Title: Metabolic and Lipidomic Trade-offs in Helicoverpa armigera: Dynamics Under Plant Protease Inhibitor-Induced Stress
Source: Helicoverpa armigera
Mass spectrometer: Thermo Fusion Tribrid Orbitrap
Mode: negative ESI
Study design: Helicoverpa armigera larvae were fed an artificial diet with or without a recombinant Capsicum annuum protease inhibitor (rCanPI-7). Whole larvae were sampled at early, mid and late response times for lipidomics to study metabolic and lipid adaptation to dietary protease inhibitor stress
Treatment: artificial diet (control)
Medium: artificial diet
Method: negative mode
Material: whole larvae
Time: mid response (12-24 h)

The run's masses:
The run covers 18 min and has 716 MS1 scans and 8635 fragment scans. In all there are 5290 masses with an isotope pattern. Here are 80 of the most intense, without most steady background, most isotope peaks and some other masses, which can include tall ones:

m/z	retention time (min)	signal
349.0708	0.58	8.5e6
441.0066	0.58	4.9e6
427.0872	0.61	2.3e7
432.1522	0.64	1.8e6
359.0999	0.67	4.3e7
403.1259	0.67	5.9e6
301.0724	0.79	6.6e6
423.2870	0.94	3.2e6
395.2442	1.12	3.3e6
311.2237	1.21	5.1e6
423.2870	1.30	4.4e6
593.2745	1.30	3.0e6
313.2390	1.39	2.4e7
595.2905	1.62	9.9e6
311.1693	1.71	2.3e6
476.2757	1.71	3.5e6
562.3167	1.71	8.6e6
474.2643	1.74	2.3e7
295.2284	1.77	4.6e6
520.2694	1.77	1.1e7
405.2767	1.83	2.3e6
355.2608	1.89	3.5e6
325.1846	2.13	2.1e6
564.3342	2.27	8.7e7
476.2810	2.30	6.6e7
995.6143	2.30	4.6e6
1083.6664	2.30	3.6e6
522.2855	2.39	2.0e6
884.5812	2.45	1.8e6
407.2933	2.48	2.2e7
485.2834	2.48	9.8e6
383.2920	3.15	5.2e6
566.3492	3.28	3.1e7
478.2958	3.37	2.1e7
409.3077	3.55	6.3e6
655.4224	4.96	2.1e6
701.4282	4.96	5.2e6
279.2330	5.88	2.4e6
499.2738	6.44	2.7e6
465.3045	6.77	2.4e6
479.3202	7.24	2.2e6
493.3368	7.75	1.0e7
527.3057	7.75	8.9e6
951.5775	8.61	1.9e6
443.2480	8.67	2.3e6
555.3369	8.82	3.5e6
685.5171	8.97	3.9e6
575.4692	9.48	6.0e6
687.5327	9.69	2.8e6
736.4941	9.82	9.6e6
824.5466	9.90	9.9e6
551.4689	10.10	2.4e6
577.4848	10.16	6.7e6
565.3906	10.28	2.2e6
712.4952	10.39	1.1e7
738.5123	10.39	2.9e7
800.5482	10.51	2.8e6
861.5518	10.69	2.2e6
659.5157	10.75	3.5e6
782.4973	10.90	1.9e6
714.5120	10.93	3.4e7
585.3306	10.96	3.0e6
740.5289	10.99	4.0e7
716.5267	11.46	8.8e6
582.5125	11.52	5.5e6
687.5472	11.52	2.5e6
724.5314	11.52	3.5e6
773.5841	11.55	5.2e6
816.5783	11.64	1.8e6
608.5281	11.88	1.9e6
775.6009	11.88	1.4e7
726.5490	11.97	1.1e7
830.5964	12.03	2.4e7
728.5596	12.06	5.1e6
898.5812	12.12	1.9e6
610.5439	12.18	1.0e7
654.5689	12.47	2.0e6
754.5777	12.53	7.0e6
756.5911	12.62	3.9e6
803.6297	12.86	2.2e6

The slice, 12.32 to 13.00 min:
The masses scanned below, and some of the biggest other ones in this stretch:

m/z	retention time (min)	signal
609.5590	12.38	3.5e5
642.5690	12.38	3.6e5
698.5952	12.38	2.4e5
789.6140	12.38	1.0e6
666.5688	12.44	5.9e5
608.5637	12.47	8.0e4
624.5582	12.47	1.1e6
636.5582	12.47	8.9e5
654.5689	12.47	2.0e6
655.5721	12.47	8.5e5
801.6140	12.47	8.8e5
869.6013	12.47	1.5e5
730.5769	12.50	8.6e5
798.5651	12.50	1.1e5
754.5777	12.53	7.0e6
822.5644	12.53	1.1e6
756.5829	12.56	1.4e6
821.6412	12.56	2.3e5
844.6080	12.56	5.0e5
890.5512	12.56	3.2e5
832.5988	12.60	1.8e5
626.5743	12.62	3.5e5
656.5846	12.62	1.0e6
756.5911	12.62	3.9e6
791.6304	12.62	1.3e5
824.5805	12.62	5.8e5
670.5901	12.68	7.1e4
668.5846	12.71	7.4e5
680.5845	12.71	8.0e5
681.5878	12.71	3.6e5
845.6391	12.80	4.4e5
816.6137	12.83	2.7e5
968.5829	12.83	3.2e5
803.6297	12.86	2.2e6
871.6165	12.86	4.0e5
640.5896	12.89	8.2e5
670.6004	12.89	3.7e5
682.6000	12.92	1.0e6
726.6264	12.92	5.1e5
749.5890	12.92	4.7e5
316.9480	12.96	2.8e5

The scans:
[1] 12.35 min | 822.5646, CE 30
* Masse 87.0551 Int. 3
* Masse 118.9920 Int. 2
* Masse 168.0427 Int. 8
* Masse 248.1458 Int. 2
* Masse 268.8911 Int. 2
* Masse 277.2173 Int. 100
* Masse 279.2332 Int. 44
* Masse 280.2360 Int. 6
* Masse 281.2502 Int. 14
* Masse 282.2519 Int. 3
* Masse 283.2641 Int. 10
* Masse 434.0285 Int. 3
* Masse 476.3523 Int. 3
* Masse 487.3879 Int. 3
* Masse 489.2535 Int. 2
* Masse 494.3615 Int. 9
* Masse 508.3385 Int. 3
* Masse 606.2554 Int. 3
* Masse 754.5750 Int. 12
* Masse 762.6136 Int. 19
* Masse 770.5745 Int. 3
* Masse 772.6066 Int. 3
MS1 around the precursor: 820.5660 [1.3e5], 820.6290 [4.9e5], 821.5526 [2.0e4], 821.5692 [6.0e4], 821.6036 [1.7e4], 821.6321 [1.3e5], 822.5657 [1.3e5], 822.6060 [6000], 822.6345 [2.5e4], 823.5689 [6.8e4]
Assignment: Probably PE O-38:3, C43H82NO7P, as [M-H+HCOONa]-. Another ion of the same compound would help confirm this.
Annotated peaks:
m/z 277.2173 C18H29O2-
m/z 279.2332 C18H31O2-
m/z 281.2502 C18H33O2-
m/z 283.2641 C18H35O2-

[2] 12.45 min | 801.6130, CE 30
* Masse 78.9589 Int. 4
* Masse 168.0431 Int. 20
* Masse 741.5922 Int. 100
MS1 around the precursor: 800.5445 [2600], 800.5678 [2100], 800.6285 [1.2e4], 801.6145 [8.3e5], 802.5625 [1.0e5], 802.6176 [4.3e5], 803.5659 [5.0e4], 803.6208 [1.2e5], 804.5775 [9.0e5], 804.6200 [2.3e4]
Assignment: Ion C44H86N2O8P-, likely [M+HCOO]- of C43H85N2O6P; structure open.
Annotated peaks:
m/z 168.0431 C4H11NO4P-
m/z 741.5922 C42H82N2O6P- loss of C2H4O2

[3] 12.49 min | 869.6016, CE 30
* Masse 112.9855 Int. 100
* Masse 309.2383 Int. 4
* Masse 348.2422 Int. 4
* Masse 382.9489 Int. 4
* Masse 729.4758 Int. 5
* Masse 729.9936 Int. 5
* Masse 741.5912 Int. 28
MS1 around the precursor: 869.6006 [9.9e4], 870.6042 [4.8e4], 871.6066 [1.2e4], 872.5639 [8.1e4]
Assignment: Appears at about the same time as scan 2, and the two masses fit one molecule, C43H85N2O6P, as [M+HCOO]- there and [M+HCOO+HCOONa]- here. That would make the ion C45H87N2NaO10P-.
Annotated peaks:
m/z 112.9855 C2H2NaO4-
m/z 309.2383 C14H33N2O5-

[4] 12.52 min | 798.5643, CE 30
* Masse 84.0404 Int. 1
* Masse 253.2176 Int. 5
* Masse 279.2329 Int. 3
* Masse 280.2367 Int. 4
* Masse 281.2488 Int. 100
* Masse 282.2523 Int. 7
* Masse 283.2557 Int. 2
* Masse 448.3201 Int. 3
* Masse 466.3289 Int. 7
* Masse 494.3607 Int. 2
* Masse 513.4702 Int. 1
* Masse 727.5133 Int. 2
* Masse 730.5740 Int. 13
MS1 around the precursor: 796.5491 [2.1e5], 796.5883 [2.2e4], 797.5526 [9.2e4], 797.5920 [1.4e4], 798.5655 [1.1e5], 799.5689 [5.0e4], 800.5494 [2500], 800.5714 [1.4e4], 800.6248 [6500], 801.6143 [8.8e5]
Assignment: The ion is C42H82NNaO9P-. Another ion of the same compound would help confirm this.
Annotated peaks:
m/z 253.2176 C16H29O2-
m/z 281.2488 C18H33O2-
m/z 466.3289 C23H49NO6P-

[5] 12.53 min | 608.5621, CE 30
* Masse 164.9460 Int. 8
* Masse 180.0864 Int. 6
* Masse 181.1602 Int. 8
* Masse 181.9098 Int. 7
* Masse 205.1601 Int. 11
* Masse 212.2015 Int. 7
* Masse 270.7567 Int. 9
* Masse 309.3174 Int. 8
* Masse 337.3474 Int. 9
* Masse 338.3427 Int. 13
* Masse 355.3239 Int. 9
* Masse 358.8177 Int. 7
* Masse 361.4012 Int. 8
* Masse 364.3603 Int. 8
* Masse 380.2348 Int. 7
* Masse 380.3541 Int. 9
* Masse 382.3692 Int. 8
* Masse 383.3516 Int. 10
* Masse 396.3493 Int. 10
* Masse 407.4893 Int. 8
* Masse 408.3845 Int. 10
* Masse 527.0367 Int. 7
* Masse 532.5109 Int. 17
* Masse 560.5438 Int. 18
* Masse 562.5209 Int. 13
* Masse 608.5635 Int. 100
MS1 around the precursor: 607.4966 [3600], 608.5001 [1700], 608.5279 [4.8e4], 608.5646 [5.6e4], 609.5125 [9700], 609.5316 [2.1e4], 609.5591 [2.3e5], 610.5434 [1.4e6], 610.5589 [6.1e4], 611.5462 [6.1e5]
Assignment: A weak lead: Cer 38:1;O3, C38H75NO4, [M-H]-.
Annotated peaks:
m/z 181.1602 C12H21O-
m/z 205.1601 C14H21O-
m/z 212.2015 C13H26NO-
m/z 309.3174 C21H41O-
m/z 337.3474 C23H45O-
m/z 338.3427 C22H44NO-
m/z 364.3603 C24H46NO-
m/z 380.3541 C24H46NO2-
m/z 382.3692 C24H48NO2-
m/z 383.3516 C24H47O3-
m/z 396.3493 C24H46NO3-
m/z 408.3845 C26H50NO2-
m/z 532.5109 C35H66NO2- loss of C3H8O2
m/z 560.5438 C37H70NO2- loss of CH4O2
m/z 562.5209 C36H68NO3- loss of C2H6O
m/z 608.5635 C38H74NO4- (precursor)

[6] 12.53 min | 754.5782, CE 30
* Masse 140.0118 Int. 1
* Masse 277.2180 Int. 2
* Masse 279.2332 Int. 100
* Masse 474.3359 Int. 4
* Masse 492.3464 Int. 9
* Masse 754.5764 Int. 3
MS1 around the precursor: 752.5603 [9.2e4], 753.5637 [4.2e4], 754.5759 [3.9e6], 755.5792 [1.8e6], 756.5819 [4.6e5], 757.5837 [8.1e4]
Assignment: Comes out with scan 1, and the two masses fit one molecule, C43H82NO7P, as [M-H+HCOONa]- there and [M-H]- here. [M-H]- of PE O-38:3, C43H82NO7P.
Annotated peaks:
m/z 279.2332 C18H31O2-
m/z 492.3464 C25H51NO6P-
m/z 754.5764 C43H81NO7P- (precursor)

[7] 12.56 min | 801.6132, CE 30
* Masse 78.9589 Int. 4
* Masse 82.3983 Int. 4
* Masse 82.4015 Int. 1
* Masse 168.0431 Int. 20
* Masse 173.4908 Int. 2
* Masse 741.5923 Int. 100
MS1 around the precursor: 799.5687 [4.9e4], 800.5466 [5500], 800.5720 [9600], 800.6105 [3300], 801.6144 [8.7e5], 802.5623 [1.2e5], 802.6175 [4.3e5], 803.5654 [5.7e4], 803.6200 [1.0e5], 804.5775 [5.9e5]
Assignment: Ion C44H86N2O8P-, likely [M+HCOO]- of C43H85N2O6P; structure open.
Annotated peaks:
m/z 78.9589 O3P-
m/z 168.0431 C4H11NO4P-
m/z 741.5923 C42H82N2O6P- loss of C2H4O2

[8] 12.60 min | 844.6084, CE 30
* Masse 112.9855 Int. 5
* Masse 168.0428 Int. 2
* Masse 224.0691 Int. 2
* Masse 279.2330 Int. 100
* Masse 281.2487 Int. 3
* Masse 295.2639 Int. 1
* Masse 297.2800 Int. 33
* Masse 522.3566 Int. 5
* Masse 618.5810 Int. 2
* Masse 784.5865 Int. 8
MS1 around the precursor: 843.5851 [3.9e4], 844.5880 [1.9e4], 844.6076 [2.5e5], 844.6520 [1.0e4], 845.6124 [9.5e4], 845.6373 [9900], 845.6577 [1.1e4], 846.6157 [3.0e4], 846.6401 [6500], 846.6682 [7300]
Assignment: Lipid: PC 18:2_19:0 (C45H86NO8P, [M+HCOO]-).
Annotated peaks:
m/z 279.2330 C18H31O2-
m/z 297.2800 C19H37O2-
m/z 522.3566 C26H53NO7P-
m/z 784.5865 C44H83NO8P- loss of C2H4O2

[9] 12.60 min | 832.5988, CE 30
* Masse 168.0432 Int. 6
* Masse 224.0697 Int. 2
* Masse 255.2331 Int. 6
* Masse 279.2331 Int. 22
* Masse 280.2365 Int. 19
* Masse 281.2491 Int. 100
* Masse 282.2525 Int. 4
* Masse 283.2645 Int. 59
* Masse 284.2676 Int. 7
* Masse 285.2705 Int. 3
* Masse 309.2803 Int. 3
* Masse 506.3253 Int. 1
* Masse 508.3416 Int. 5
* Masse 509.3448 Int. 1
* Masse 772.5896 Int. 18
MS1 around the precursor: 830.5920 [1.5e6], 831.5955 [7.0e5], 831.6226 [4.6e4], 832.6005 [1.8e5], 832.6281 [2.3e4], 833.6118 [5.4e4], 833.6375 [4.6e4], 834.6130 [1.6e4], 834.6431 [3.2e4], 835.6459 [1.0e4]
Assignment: Probably PC 36:2, C44H84NO8P, as [M+HCOO]-. What was isolated is the M+2 isotope of that ion.

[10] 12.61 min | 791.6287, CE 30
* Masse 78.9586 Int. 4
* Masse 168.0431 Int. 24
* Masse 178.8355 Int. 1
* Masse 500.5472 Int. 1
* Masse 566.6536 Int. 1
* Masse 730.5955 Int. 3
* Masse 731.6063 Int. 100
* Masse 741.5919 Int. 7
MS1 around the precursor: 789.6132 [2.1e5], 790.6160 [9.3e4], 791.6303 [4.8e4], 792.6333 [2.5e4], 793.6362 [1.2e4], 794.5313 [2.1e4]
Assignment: Lipid: SM 37:0;O2 (C42H87N2O6P, [M+HCOO]-).
Annotated peaks:
m/z 168.0431 C4H11NO4P-
m/z 731.6063 C41H84N2O6P- loss of C2H4O2
m/z 741.5919 C42H82N2O6P-

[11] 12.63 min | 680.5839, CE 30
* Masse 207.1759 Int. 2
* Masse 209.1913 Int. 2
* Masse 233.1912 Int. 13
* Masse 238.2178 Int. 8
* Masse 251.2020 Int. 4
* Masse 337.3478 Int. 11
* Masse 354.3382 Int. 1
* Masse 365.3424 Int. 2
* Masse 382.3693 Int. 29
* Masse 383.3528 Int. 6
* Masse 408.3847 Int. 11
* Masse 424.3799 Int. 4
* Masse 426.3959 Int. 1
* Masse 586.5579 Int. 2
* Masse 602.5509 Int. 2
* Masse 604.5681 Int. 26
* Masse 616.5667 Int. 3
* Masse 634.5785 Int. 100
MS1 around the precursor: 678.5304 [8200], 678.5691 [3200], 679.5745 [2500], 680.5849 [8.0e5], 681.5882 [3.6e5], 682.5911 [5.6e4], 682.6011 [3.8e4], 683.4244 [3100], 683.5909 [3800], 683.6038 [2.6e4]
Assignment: The ion is C41H78NO6-.
Annotated peaks:
m/z 233.1912 C16H25O-
m/z 238.2178 C15H28NO-
m/z 337.3478 C23H45O-
m/z 382.3693 C24H48NO2-
m/z 383.3528 C24H47O3-
m/z 408.3847 C26H50NO2-
m/z 604.5681 C39H74NO3- loss of C2H4O3
m/z 634.5785 C40H76NO4- loss of CH2O2

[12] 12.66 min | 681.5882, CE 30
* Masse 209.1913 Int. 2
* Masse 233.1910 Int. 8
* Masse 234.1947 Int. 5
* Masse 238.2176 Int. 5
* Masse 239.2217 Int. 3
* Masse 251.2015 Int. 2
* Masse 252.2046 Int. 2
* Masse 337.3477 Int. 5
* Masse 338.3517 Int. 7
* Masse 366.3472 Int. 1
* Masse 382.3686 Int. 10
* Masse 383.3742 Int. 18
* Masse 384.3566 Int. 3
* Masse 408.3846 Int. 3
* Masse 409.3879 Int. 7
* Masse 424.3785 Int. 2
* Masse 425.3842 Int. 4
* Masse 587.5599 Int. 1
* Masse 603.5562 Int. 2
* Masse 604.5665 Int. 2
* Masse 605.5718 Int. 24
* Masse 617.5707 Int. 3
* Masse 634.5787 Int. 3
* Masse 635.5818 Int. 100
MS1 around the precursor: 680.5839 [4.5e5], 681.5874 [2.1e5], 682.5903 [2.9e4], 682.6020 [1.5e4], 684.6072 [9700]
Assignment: The ion is C41H78NO6-. What was isolated is the M+1 isotope of that ion.

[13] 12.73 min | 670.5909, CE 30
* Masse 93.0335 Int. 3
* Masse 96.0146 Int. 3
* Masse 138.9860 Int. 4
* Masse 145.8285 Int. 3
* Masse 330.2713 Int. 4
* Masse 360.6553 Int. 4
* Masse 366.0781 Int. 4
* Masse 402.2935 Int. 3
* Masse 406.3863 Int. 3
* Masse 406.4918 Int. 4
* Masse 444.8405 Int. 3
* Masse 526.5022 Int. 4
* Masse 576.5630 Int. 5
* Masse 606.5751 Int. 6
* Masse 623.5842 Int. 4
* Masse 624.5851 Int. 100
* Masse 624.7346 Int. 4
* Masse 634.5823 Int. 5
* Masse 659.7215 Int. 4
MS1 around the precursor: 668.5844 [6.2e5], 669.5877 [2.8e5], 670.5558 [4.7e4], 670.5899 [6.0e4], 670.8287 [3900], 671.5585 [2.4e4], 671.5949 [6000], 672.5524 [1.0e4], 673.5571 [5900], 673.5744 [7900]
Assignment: Reads as inorganic or metal-containing ion.

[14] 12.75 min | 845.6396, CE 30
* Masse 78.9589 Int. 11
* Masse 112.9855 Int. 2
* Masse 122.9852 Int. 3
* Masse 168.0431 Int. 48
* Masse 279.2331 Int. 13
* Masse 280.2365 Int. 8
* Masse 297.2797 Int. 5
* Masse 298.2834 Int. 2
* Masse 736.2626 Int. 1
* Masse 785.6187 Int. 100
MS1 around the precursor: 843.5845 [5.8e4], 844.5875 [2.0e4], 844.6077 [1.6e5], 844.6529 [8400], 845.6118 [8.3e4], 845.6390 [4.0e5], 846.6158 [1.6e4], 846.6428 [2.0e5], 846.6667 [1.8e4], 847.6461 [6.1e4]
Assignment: A weak lead: SM 40:2;O3, C45H89N2O7P, [M+HCOO]-.
Annotated peaks:
m/z 78.9589 O3P-
m/z 168.0431 C4H11NO4P-
m/z 279.2331 C18H31O2-
m/z 297.2797 C19H37O2-
m/z 785.6187 C44H86N2O7P- loss of C2H4O2

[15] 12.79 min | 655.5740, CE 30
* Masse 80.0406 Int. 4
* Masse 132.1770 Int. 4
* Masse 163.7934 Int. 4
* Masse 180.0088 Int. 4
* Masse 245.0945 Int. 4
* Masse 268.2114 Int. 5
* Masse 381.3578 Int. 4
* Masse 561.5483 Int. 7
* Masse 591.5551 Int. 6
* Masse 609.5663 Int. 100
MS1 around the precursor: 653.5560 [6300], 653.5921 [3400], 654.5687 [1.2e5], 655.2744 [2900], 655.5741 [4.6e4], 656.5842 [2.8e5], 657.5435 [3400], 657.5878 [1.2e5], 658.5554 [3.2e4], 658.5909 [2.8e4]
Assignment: Best ion formula, uncertain: C39H76NO6-. What was isolated is the M+1 isotope of that ion.

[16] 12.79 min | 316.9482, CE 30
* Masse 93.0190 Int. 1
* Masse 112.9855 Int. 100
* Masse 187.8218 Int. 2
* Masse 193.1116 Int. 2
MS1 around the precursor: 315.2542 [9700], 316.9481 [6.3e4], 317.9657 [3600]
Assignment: Reads as inorganic or metal-containing ion.

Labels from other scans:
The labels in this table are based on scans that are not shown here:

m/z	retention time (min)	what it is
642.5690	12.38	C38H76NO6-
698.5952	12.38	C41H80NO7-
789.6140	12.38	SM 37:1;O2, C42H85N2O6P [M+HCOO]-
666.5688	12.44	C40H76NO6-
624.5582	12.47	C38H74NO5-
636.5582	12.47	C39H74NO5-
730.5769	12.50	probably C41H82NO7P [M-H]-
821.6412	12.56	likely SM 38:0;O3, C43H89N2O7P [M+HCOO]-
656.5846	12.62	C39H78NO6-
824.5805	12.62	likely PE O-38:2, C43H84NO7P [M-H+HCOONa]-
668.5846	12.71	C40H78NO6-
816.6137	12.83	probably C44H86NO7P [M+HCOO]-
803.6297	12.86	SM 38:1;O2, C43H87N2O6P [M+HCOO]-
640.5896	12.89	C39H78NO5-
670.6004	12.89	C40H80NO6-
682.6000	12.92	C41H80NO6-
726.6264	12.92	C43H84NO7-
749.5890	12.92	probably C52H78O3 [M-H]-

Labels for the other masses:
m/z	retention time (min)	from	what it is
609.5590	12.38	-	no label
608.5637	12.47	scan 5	tentatively Cer 38:1;O3, C38H75NO4 [M-H]-
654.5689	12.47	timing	probably [M+HCOO]- of the molecule that gives 608.5637 (tentatively Cer 38:1;O3)
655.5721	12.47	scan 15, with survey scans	probably an isotope peak of 654.5689
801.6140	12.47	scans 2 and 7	probably C43H85N2O6P [M+HCOO]-
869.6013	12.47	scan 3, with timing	probably [M+HCOO+HCOONa]- of the molecule that gives 801.6140 (C43H85N2O6P)
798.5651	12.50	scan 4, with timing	probably [M-H+HCOONa]- of the molecule that gives 730.5769 (C41H82NO7P)
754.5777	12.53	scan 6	PE O-38:3, C43H82NO7P [M-H]-
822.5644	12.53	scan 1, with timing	probably [M-H+HCOONa]- of the molecule that gives 754.5777 (PE O-38:3)
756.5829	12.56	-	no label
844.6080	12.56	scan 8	PC 18:2_19:0, C45H86NO8P [M+HCOO]-
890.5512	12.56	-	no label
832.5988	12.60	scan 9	perhaps an isotope peak of C45H85NO10P-
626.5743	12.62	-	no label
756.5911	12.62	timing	probably [M-H]- of the molecule that gives 824.5805 (likely PE O-38:2)
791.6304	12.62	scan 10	SM 37:0;O2, C42H87N2O6P [M+HCOO]-
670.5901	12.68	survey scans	probably an isotope peak of 668.5846
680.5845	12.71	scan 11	C41H78NO6-
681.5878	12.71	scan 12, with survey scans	probably an isotope peak of 680.5845
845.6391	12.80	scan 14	tentatively SM 40:2;O3, C45H89N2O7P [M+HCOO]-
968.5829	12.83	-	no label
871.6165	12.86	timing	probably [M+HCOO+HCOONa]- of the molecule that gives 803.6297 (SM 38:1;O2)
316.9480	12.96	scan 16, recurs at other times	probably an inorganic or metal-containing ion (perhaps background, or a peak's tail)

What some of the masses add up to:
- At 12.47 min, 2 masses probably come from one molecule, tentatively Cer 38:1;O3 (C38H75NO4): 608.5637 [M-H]- and 654.5689 [M+HCOO]-.
- At 12.47 min, 2 masses probably come from one molecule, C43H85N2O6P: 801.6140 [M+HCOO]- and 869.6013 [M+HCOO+HCOONa]-.
- At 12.50 min, 2 masses probably come from one molecule, C41H82NO7P: 730.5769 [M-H]- and 798.5651 [M-H+HCOONa]-.
- At 12.53 min, 2 masses probably come from one molecule, PE O-38:3 (C43H82NO7P): 754.5777 [M-H]- and 822.5644 [M-H+HCOONa]-.
- At 12.62 min, 2 masses probably come from one molecule, likely PE O-38:2 (C43H84NO7P): 824.5805 [M-H+HCOONa]- and 756.5911 [M-H]-.
- At 12.86 min, 2 masses probably come from one molecule, SM 38:1;O2 (C43H87N2O6P): 803.6297 [M+HCOO]- and 871.6165 [M+HCOO+HCOONa]-.